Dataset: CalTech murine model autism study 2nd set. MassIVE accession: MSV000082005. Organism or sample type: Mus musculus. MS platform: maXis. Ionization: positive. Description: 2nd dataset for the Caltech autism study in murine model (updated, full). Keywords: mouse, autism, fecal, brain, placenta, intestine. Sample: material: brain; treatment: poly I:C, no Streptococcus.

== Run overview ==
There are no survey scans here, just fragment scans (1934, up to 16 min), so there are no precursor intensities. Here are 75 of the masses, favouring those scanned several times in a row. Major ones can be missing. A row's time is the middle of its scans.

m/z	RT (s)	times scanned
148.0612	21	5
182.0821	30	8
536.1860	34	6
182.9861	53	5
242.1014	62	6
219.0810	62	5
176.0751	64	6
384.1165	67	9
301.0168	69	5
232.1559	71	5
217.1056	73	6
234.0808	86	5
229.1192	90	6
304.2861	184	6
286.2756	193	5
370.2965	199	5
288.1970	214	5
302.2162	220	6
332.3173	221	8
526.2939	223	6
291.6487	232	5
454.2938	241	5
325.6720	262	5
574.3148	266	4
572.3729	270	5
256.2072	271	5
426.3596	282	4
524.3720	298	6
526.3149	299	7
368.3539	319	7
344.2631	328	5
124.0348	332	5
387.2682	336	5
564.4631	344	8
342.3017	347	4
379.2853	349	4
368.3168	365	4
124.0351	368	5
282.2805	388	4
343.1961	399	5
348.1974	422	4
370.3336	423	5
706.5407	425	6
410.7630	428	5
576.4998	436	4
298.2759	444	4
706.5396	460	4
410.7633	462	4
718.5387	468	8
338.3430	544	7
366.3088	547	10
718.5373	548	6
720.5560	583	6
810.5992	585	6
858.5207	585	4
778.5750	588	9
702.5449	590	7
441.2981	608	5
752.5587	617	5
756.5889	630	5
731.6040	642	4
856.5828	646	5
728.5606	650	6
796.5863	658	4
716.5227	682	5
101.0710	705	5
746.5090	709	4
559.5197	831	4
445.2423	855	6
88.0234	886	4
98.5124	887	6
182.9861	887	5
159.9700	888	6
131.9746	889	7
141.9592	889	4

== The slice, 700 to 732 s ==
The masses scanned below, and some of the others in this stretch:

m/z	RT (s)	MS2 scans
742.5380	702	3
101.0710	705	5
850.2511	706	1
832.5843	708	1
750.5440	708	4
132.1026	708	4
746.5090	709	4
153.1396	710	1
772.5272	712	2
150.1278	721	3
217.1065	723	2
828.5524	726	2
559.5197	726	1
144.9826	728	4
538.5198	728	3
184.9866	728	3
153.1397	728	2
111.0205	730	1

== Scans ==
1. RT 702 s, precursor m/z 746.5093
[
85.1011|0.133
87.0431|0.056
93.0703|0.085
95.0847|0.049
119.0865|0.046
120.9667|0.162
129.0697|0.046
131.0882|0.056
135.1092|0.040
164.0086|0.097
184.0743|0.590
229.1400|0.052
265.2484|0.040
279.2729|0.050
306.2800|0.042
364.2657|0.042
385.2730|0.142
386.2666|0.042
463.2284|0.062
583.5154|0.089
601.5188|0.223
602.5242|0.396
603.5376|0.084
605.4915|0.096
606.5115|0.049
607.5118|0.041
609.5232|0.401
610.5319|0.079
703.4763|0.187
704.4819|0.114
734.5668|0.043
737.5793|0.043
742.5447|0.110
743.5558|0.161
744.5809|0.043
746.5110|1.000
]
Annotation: Tentative composition C41H74NNaO7P+. Likely class: Glycerophospholipids. This scan alone may not settle the call.
Fragment ions:
- 746.5110 = C41H74NNaO7P+ (precursor)
- 704.4819 = C39H70NaO7P+•
- 609.5232 = C39H70NaO3+
- 605.4915 = C39H66NaO3+
- 583.5154 = C39H67O3+
- 364.2657 = C25H34NO+
- 164.0086 = C2H8NNaO4P+
- 129.0697 = C10H9+
- 119.0865 = C9H11+
- 93.0703 = C7H9+
- 85.1011 = C6H13+

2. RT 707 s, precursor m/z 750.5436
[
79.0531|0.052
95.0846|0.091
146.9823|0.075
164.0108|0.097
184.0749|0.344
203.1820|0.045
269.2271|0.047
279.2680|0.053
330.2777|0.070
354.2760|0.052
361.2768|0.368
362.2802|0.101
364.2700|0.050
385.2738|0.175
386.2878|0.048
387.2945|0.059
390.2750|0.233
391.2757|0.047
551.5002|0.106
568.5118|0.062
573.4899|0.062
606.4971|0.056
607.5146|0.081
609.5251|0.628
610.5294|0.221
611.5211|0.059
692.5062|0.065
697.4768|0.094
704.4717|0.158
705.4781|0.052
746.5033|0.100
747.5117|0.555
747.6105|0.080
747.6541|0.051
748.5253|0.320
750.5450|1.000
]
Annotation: Ion formula C43H77NO7P+; adduct and structure open.

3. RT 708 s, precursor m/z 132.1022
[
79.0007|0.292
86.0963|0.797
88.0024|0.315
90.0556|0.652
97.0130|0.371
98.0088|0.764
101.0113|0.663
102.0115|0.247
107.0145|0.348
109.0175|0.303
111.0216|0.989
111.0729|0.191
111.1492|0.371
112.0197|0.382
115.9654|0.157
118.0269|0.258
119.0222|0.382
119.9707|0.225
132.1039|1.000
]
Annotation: Ion C6H14NO2+, likely [M+H]+ of C6H13NO2; structure open. Some main peaks are unassigned, so the spectrum may be mixed.

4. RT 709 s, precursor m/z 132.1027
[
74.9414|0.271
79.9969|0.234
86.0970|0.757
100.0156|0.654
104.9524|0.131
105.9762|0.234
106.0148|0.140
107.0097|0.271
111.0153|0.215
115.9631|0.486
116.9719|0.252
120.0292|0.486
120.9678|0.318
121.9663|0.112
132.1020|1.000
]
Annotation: Ion C6H14NO2+, likely [M+H]+ of C6H13NO2; structure open. Some main peaks are unassigned, so the spectrum may be mixed.

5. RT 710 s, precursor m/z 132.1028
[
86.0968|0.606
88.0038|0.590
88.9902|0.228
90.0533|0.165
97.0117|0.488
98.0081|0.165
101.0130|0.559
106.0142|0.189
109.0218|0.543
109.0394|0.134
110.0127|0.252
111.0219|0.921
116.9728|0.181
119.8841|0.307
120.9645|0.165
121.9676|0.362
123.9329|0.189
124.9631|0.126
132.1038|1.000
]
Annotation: Ion formula C6H14NO2+; adduct and structure open. This scan alone may not settle the call. Some main peaks are unassigned, so the spectrum may be mixed.

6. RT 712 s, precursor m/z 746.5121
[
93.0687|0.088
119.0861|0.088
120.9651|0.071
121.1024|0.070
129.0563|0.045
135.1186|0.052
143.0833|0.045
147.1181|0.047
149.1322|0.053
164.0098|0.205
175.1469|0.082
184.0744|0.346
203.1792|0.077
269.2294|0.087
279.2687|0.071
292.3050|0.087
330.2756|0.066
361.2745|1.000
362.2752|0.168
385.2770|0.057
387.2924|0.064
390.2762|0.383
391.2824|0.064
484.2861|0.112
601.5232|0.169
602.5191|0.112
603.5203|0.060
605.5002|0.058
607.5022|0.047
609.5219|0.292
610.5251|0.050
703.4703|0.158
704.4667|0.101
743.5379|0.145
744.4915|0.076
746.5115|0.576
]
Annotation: Tentative composition C43H73NO7P+. Likely class: Glycerophospholipids. This scan alone may not settle the call.
Fragment ions:
- 746.5115 = C43H73NO7P+ (precursor)
- 704.4667 = C40H67NO7P+ (C3H6 lost)
- 703.4703 = C41H68O7P+ (C2H5N lost)
- 605.5002 = C41H65O3+
- 602.5191 = C38H68NO4+
- 601.5232 = C39H69O4+
- 484.2861 = C25H43NO6P+
- 390.2762 = C20H41NO4P+
- 387.2924 = C25H39O3+
- 385.2770 = C25H37O3+
- 361.2745 = C23H37O3+
- 279.2687 = C19H35O+
- 269.2294 = C20H29+
- 203.1792 = C15H23+
- 184.0744 = C5H15NO4P+
- 149.1322 = C11H17+
- 147.1181 = C11H15+
- 135.1186 = C10H15+
- 129.0563 = C6H9O3+
- 121.1024 = C9H13+
- 119.0861 = C9H11+

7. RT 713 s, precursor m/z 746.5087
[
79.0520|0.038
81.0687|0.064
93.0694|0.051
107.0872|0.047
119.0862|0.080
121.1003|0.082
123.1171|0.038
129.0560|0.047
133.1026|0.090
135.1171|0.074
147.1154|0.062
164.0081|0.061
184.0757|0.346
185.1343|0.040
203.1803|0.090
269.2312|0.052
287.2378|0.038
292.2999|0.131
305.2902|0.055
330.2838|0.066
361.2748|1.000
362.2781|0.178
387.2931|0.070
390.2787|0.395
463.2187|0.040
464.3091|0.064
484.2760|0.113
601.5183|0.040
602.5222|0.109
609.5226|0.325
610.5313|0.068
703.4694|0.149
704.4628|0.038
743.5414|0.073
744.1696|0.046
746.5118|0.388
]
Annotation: A weak lead: PE O-38:8, C43H72NO7P, [M+H]+. This scan alone may not settle the call.
Fragment ions:
- 746.5118 = C43H73NO7P+ (precursor)
- 703.4694 = C41H68O7P+ (C2H5N lost)
- 601.5183 = C39H69O4+
- 484.2760 = C29H41O4P+•
- 387.2931 = C25H39O3+
- 361.2748 = C23H37O3+
- 292.2999 = C20H38N+
- 203.1803 = C15H23+
- 185.1343 = C14H17+
- 184.0757 = C12H10NO+
- 135.1171 = C10H15+
- 133.1026 = C10H13+
- 129.0560 = C6H9O3+
- 119.0862 = C9H11+
- 107.0872 = C8H11+
- 93.0694 = C7H9+

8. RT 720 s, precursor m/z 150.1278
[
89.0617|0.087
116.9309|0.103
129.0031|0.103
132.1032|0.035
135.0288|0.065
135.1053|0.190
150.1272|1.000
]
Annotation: Ion formula C10H16N+; adduct and structure open.

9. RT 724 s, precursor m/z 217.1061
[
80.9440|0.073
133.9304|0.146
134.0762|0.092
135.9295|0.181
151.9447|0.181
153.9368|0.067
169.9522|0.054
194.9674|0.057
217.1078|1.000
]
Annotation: Likely inorganic or metal-containing ion.

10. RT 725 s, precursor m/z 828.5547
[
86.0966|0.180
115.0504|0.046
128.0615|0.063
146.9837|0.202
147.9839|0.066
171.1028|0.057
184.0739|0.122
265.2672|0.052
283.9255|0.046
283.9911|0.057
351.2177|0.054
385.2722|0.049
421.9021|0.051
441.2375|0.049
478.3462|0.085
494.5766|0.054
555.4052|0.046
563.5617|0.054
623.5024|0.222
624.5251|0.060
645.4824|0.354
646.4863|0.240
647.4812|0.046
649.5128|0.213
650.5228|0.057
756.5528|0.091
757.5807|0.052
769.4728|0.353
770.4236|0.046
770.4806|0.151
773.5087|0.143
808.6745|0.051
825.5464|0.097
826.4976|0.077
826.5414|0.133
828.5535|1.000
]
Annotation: Ion C46H80NNaO8P+, likely [M+Na]+ of C46H80NO8P; structure open.
Fragment ions:
- 828.5535 = C46H80NNaO8P+ (precursor)
- 773.5087 = C43H75NaO8P+ (C3H5N lost)
- 770.4806 = C42H70NNaO8P+ (C4H10 lost)
- 563.5617 = C41H71+
- 171.1028 = C9H15O3+
- 146.9837 = C4H4O4P+
- 86.0966 = C5H12N+

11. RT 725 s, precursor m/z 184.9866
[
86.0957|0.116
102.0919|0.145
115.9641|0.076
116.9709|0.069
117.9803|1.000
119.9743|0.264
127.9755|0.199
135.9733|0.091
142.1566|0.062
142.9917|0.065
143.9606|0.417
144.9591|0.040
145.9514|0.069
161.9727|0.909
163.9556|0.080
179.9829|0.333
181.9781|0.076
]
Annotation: Likely inorganic or metal-containing ion.

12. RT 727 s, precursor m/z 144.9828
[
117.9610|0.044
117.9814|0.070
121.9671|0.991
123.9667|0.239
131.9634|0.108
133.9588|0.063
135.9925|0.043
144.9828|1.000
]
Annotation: Likely inorganic or metal-containing ion.

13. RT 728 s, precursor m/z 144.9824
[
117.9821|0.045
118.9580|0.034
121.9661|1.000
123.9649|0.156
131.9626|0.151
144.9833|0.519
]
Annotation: Likely inorganic or metal-containing ion.

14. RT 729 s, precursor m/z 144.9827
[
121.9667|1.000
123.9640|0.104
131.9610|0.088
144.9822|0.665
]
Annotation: Likely inorganic or metal-containing ion.

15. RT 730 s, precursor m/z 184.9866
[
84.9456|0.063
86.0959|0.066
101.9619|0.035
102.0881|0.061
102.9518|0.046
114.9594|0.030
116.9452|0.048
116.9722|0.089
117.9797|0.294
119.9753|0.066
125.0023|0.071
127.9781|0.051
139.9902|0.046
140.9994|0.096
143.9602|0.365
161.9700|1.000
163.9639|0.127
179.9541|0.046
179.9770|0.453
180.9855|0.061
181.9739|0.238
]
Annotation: Likely inorganic or metal-containing ion.

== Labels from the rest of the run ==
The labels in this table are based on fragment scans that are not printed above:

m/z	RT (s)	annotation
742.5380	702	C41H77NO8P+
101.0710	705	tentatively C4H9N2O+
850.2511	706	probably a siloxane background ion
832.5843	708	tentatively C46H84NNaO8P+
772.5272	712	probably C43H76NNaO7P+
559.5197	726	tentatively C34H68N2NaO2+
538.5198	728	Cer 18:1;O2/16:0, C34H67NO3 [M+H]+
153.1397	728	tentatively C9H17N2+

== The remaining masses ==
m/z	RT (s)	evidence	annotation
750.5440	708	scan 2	probably C43H77NO7P+
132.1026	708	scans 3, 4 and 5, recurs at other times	probably C6H13NO2 [M+H]+ (the spectrum may be mixed) (perhaps background, or a peak's tail)
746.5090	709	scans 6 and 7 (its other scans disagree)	tentatively PE O-38:8, C43H72NO7P [M+H]+
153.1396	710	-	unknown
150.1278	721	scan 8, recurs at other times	probably C10H16N+ (perhaps background, or a peak's tail)
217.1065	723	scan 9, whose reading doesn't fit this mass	unknown
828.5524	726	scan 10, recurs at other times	probably C46H80NO8P [M+Na]+ (perhaps background, or a peak's tail)
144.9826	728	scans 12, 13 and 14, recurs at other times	probably an inorganic or metal-containing ion (perhaps background, or a peak's tail)
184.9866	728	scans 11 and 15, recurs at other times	probably an inorganic or metal-containing ion (perhaps background, or a peak's tail)
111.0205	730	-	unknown